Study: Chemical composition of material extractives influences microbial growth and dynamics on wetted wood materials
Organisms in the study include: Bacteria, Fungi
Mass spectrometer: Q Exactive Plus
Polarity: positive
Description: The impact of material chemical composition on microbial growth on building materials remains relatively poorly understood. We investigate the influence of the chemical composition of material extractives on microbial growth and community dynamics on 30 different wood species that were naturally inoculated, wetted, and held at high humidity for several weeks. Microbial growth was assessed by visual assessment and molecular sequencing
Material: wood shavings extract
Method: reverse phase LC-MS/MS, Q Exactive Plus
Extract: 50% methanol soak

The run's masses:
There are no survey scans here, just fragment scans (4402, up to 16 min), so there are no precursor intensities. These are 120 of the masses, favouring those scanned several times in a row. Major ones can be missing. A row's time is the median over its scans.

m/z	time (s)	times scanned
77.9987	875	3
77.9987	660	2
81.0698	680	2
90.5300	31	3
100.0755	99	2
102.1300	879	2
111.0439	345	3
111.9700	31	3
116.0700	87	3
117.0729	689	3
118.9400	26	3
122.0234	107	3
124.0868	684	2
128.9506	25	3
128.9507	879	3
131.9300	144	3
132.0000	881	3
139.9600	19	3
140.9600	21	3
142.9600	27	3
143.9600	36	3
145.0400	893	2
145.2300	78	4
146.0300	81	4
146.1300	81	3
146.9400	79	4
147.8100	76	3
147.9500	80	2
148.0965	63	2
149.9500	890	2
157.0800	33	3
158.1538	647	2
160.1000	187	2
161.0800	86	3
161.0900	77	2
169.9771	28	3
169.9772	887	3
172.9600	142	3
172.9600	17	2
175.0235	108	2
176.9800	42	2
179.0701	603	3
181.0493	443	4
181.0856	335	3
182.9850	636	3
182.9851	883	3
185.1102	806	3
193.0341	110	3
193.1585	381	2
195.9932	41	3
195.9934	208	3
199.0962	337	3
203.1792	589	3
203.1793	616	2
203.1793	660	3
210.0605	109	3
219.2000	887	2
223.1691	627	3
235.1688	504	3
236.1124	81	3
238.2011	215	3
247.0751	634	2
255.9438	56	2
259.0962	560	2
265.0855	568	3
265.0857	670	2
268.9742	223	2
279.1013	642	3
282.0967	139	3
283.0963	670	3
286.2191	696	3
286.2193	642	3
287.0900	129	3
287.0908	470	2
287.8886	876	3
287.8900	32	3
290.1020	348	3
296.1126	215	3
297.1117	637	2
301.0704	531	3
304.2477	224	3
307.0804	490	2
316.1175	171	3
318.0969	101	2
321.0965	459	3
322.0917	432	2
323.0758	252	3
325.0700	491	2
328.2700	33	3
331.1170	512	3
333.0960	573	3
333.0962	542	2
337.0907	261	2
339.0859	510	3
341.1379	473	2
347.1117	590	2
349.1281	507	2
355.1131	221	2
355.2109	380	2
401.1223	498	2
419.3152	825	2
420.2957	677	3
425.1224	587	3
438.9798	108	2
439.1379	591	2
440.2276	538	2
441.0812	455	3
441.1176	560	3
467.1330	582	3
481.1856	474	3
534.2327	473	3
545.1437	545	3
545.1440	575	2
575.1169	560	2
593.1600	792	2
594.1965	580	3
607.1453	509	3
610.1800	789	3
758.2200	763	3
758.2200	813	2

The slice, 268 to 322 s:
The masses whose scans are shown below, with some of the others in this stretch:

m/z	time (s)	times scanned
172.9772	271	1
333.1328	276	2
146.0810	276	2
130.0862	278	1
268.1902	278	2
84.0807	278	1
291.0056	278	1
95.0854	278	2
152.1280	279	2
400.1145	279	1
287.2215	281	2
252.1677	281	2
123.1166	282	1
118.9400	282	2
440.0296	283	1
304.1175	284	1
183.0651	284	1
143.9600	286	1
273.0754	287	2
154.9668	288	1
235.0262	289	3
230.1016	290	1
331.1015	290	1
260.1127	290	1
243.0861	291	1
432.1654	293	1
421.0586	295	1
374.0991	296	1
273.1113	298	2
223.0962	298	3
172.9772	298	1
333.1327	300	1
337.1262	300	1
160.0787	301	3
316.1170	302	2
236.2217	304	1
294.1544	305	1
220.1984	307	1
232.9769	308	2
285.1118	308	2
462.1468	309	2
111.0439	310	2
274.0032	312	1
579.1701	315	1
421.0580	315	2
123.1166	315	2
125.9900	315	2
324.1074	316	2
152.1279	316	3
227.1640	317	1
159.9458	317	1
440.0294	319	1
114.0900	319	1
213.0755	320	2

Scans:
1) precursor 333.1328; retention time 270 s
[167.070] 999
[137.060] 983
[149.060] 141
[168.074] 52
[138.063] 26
Ion formula C18H21O6+; adduct and structure open.
Assigned peaks: 167.070: C9H11O3+; 149.060: C9H9O2+; 137.060: C8H9O2+

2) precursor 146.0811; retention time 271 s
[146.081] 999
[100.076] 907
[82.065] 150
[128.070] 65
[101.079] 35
Ion formula C6H12NO3+; adduct and structure open. Likely class: Carboxylic acids and derivatives.
Assigned peaks: 146.081: precursor; 128.070: C6H10NO2+ (loss of H2O); 100.076: C5H10NO+ (loss of CH2O2); 82.065: C5H8N+ (loss of CH2O2 + H2O)

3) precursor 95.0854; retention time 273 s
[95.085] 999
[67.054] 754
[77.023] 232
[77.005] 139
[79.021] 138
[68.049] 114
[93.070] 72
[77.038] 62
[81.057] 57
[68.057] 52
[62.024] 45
Ion formula C7H11+; adduct and structure open. Possibly formed in the source.
Assigned peaks: 95.085: precursor; 67.054: C5H7+ (loss of C2H4)

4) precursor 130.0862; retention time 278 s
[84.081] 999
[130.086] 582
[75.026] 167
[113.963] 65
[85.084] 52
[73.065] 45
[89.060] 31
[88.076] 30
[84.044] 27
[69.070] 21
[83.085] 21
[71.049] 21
Likely formula C6H11NO2 ([M+H]+, ion C6H12NO2+).
Assigned peaks: 130.086: precursor; 84.081: C5H10N+ (loss of CH2O2); 73.065: C4H9O+ (loss of C2H3NO)

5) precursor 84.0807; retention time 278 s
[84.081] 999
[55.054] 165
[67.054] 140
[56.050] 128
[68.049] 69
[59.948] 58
Ion formula C5H10N+; adduct and structure open.
Assigned peaks: 84.081: precursor; 68.049: C4H6N+ (loss of CH4); 67.054: C5H7+ (loss of NH3); 56.050: C3H6N+ (loss of C2H4); 55.054: C4H7+ (loss of CH3N)

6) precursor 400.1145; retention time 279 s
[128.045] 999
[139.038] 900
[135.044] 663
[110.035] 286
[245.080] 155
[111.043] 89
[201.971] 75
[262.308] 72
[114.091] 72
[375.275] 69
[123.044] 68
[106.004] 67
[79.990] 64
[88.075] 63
Tentative formulas, best first: C14H23N3NaO7S+ 0.11. Fragments with one fitting formula: 123.044 C7H7O2+, 110.035 C4H4N3O+, 88.075 C4H10NO+.

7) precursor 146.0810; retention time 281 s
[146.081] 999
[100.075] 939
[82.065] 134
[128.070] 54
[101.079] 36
Ion formula C6H12NO3+; adduct and structure open. Likely class: Carboxylic acids and derivatives.
Assigned peaks: 146.081: precursor; 128.070: C6H10NO2+ (loss of H2O); 100.075: C5H10NO+ (loss of CH2O2); 82.065: C5H8N+ (loss of CH2O2 + H2O)

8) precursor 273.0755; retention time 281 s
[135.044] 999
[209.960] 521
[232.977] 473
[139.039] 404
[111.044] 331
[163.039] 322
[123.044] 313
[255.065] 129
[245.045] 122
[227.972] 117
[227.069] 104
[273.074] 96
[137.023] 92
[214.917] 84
Likely formula C15H12O5 ([M+H]+, ion C15H13O5+).
Assigned peaks: 273.074: precursor; 255.065: C15H11O4+ (loss of H2O); 245.045: C13H9O5+ (loss of C2H4); 227.069: C14H11O3+ (loss of CH2O2); 163.039: C9H7O3+; 139.039: C7H7O3+; 137.023: C7H5O3+; 135.044: C8H7O2+; 123.044: C7H7O2+; 111.044: C6H7O2+

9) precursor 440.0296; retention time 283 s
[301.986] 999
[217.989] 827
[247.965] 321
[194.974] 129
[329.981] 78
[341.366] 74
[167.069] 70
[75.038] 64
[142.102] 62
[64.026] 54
Reads as inorganic or metal-containing ion.

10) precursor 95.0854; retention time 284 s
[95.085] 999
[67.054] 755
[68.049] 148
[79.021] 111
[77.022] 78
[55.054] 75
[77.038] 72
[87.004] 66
Ion formula C7H11+; adduct and structure open.
Assigned peaks: 95.085: precursor; 67.054: C5H7+ (loss of C2H4); 55.054: C4H7+ (loss of C3H4)

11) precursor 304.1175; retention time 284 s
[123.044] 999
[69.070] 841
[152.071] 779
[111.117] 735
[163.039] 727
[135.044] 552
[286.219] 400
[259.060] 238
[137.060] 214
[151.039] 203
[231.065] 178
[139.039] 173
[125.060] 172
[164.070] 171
Tentative composition C16H18NO5+.
Assigned peaks: 259.060: C14H11O5+ (loss of C2H7N); 231.065: C13H11O4+ (loss of C3H7NO); 164.070: C9H10NO2+; 163.039: C9H7O3+; 152.071: C8H10NO2+; 151.039: C8H7O3+; 139.039: C7H7O3+; 137.060: C8H9O2+; 135.044: C8H7O2+; 125.060: C7H9O2+; 123.044: C7H7O2+; 69.070: C5H9+

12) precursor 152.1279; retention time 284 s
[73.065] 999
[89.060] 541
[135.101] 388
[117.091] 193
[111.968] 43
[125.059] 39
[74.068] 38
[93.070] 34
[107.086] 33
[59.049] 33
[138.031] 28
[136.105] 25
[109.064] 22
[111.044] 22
Tentatively 2-(2-Ethoxyethoxy)ethanol, CCOCCOCCO (C6H14O3, [M+NH4]+).
Candidates for C6H14O3 [M+NH4]+, with the chance of each: 50% 2-(2-Ethoxyethoxy)ethanol, CCOCCOCCO; 50% something else
Assigned peaks: 135.101: C6H15O3+ (loss of NH3); 117.091: C6H13O2+ (loss of H2O + NH3); 89.060: C4H9O2+; 73.065: C4H9O+

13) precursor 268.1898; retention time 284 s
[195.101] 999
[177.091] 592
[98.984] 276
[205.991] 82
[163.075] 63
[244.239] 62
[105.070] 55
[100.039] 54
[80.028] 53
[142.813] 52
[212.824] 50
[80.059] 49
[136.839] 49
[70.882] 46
Ion formula C15H26NO3+; adduct and structure open.
Assigned peaks: 195.101: C11H15O3+ (loss of C4H11N); 105.070: C8H9+

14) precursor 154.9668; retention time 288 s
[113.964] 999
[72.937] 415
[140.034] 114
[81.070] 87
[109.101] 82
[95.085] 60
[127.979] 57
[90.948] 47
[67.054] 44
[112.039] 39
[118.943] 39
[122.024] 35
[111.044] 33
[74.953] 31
Reads as inorganic or metal-containing ion.

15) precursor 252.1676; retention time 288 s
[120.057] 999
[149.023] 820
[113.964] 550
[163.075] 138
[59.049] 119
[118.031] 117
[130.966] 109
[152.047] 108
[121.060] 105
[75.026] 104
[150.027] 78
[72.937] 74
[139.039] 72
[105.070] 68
Fragments with one fitting formula: 59.049 C3H7O+.

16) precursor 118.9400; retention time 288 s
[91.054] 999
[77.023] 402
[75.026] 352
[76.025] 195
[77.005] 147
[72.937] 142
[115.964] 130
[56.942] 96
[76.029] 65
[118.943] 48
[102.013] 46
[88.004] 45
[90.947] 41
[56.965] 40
No confident match or formula.

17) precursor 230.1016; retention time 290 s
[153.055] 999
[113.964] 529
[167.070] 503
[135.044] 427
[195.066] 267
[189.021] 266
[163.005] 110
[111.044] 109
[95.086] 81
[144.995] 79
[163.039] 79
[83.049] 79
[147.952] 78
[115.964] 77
Tentative composition C10H16NO5+.
Candidates for C10H12O5 [M+NH4]+, with the chance of each: 14% methyl (2R)-3-(3,4-dihydroxyphenyl)-2-hydroxypropanoate, COC(=O)C(O)Cc1ccc(O)c(O)c1; 86% something else
Assigned peaks: 195.066: C10H11O4+ (loss of H2O + NH3); 167.070: C9H11O3+ (loss of CH5NO2); 163.039: C9H7O3+; 153.055: C8H9O3+ (loss of C2H7NO2); 135.044: C8H7O2+; 111.044: C6H7O2+; 95.086: C7H11+; 83.049: C5H7O+

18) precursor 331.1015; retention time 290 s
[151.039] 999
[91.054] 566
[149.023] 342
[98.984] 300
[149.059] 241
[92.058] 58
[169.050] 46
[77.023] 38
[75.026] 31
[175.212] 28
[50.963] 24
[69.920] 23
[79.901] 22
Tentative composition C14H19O9+.
Assigned peaks: 169.050: C8H9O4+; 151.039: C8H7O3+; 149.059: C9H9O2+; 149.023: C8H5O3+; 91.054: C7H7+

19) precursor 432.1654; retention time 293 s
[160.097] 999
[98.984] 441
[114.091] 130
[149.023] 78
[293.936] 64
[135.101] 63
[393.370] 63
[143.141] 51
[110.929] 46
Fragments with one fitting formula: 160.097 C7H14NO3+, 135.101 C6H15O3+, 114.091 C6H12NO+.

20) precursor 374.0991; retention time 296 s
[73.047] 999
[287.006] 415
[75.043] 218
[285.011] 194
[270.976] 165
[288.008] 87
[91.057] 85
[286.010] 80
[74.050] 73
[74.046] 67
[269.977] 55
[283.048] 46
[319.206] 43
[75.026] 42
Reads as metal adduct ion.

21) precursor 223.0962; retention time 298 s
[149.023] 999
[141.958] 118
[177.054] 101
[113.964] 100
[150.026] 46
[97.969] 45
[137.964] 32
Likely Diethyl phthalate, CCOC(=O)c1ccccc1C(=O)OCC or a close isomer (C12H14O4, [M+H]+).
Candidates for C12H14O4 [M+H]+, with the chance of each: 48% Diethyl phthalate, CCOC(=O)c1ccccc1C(=O)OCC; 52% something else
Assigned peaks: 177.054: C10H9O3+ (loss of C2H6O); 149.023: C8H5O3+ (loss of C4H10O)

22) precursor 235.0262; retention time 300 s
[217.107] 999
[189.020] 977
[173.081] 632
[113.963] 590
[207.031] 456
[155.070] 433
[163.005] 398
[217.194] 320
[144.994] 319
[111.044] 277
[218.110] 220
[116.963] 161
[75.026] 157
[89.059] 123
Losses from the precursor: CO to 207.031, CH2O2 to 189.020, SO3 to 155.070. Fragments with one fitting formula: 155.070 C8H11O3+, 111.044 C6H7O2+, 89.059 C4H9O2+.

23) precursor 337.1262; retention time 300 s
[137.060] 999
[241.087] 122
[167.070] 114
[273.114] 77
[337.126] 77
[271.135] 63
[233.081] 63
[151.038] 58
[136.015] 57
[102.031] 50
Tentative formulas, best first: C15H22NaO7+ 0.08.

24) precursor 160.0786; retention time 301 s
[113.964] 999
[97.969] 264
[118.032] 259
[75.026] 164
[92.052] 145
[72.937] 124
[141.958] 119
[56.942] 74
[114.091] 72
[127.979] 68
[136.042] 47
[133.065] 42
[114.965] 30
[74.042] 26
Losses from the precursor: C3H6 to 118.032. Fragments with one fitting formula: 114.091 C6H12NO+.

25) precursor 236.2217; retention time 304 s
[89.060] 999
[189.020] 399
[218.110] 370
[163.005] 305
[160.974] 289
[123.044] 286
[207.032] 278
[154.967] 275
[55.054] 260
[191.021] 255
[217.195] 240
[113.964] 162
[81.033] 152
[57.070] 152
Tentative composition C12H30NO3+. Some main peaks are unassigned, so the spectrum may be mixed.

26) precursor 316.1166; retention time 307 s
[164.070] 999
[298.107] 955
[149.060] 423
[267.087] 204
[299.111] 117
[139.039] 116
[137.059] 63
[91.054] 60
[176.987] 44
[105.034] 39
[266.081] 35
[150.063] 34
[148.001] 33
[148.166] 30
Likely formula C17H17NO5 ([M+H]+, ion C17H18NO5+).
Assigned peaks: 298.107: C17H16NO4+ (loss of H2O); 164.070: C9H10NO2+; 149.060: C9H9O2+; 139.039: C7H7O3+; 137.059: C8H9O2+; 91.054: C7H7+

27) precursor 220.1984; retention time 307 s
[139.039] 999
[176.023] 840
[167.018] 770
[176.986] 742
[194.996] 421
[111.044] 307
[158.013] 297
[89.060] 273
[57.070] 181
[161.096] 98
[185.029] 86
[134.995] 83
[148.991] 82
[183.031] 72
Not annotated.

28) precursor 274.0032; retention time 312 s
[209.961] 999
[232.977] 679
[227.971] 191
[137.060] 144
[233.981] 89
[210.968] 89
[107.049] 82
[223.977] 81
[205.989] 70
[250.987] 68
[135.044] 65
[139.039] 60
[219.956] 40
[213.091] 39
Reads as inorganic or metal-containing ion.

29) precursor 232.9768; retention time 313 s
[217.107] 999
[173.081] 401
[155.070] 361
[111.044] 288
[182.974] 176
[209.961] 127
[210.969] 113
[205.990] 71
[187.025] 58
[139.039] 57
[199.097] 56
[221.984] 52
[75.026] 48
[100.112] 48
Unknown.

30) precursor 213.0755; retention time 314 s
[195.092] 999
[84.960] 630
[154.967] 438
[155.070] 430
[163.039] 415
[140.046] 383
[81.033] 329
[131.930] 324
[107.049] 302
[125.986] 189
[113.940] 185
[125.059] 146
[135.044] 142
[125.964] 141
Likely formula C10H12O5 ([M+H]+, ion C10H13O5+).

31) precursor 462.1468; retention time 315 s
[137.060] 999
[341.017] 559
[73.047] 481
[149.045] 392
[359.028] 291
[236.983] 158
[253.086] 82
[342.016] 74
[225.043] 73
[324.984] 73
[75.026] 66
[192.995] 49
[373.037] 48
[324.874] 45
Reads as siloxane background ion.

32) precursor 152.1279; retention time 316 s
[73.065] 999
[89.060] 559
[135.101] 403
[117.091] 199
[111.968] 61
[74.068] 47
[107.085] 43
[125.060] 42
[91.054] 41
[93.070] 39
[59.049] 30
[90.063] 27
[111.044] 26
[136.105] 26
Tentatively 2-(2-Ethoxyethoxy)ethanol, CCOCCOCCO (C6H14O3, [M+NH4]+). Likely class: Organooxygen compounds.
Candidates for C6H14O3 [M+NH4]+, with the chance of each: 50% 2-(2-Ethoxyethoxy)ethanol, CCOCCOCCO; 50% something else
Assigned peaks: 135.101: C6H15O3+ (loss of NH3); 117.091: C6H13O2+ (loss of H2O + NH3); 89.060: C4H9O2+; 73.065: C4H9O+

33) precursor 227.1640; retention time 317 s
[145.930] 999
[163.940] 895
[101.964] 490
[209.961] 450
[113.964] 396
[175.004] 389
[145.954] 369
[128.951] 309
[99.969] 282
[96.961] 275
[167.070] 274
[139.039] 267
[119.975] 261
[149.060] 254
Reads as inorganic or metal-containing ion.

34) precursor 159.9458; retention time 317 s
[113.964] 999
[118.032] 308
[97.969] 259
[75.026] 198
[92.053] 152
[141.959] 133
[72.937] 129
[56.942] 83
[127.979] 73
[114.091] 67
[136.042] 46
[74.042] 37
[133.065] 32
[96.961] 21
Reads as inorganic or metal-containing ion.

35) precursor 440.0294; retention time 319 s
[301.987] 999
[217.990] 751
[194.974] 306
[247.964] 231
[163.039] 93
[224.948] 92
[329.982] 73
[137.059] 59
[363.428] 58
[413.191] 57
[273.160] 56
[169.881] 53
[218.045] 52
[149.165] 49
Reads as inorganic or metal-containing ion.

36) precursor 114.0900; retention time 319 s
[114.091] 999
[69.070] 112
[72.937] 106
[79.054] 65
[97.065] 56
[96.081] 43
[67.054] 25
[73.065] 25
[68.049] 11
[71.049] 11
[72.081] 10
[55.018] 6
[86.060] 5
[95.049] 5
Likely formula C6H11NO ([M+H]+, ion C6H12NO+).
Assigned peaks: 114.091: precursor; 97.065: C6H9O+ (loss of NH3); 96.081: C6H10N+ (loss of H2O); 86.060: C4H8NO+ (loss of C2H4); 79.054: C6H7+ (loss of H2O + NH3); 73.065: C4H9O+ (loss of C2H3N); 72.081: C4H10N+ (loss of C2H2O); 71.049: C4H7O+ (loss of C2H5N); 69.070: C5H9+ (loss of CH3NO); 68.049: C4H6N+ (loss of C2H6O); 67.054: C5H7+ (loss of CH5NO); 55.018: C3H3O+ (loss of C3H9N)

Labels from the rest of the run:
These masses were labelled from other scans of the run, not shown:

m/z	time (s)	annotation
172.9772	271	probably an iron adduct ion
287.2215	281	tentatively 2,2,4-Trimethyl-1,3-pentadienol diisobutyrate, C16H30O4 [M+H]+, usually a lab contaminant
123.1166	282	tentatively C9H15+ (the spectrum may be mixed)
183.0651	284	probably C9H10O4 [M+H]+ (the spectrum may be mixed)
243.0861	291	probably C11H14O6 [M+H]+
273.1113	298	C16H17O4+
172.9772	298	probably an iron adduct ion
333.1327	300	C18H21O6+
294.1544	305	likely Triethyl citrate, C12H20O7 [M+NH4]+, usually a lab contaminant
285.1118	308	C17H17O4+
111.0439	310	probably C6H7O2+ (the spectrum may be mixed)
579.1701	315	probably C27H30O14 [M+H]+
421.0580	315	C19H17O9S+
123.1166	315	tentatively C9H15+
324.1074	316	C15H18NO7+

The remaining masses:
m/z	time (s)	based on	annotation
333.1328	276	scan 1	C18H21O6+
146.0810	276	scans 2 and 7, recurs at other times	C6H12NO3+ (perhaps background, or a peak's tail)
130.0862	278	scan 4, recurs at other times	probably C6H11NO2 [M+H]+ (perhaps background, or a peak's tail)
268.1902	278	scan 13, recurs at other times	C15H26NO3+ (perhaps background, or a peak's tail)
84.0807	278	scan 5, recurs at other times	C5H10N+ (perhaps background, or a peak's tail)
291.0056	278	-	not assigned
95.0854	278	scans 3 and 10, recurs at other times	C7H11+ (perhaps background, or a peak's tail)
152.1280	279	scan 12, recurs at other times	tentatively 2-(2-Ethoxyethoxy)ethanol, C6H14O3 [M+NH4]+, usually a lab contaminant (perhaps background, or a peak's tail)
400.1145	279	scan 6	not assigned
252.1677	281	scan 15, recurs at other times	not assigned (perhaps background, or a peak's tail)
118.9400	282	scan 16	not assigned
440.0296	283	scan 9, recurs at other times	probably an inorganic or metal-containing ion (perhaps background, or a peak's tail)
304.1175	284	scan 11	tentatively C16H18NO5+
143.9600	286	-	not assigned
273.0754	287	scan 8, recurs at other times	probably C15H12O5 [M+H]+ (perhaps background, or a peak's tail)
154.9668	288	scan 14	probably an inorganic or metal-containing ion
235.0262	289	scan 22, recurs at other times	not assigned (perhaps background, or a peak's tail)
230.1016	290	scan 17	tentatively C10H16NO5+
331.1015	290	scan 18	tentatively C14H19O9+
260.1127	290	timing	probably [M+NH4]+ of the molecule that gives 243.0861 (C11H14O6)
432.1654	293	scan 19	not assigned
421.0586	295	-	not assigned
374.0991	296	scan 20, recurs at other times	probably a metal adduct ion (perhaps background, or a peak's tail)
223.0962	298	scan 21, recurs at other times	likely Diethyl phthalate or an isomer, C12H14O4 [M+H]+, usually a lab contaminant (perhaps background, or a peak's tail)
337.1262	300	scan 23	not assigned
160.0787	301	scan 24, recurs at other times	not assigned (perhaps background, or a peak's tail)
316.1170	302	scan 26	probably C17H17NO5 [M+H]+
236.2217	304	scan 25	tentatively C12H30NO3+ (the spectrum may be mixed)
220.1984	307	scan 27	not assigned
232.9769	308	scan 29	not assigned
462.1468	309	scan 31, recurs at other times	probably a siloxane background ion (perhaps background, or a peak's tail)
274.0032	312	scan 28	probably an inorganic or metal-containing ion
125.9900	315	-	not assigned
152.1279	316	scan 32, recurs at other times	tentatively 2-(2-Ethoxyethoxy)ethanol, C6H14O3 [M+NH4]+, usually a lab contaminant (perhaps background, or a peak's tail)
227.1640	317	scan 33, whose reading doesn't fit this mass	not assigned
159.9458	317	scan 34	probably an inorganic or metal-containing ion
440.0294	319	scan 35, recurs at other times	probably an inorganic or metal-containing ion (perhaps background, or a peak's tail)
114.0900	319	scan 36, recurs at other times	probably C6H11NO [M+H]+ (perhaps background, or a peak's tail)
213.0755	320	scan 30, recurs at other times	probably C10H12O5 [M+H]+ (perhaps background, or a peak's tail)

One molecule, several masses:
- At 291 s, 2 masses probably come from one molecule, C11H14O6: 243.0861 [M+H]+ and 260.1127 [M+NH4]+.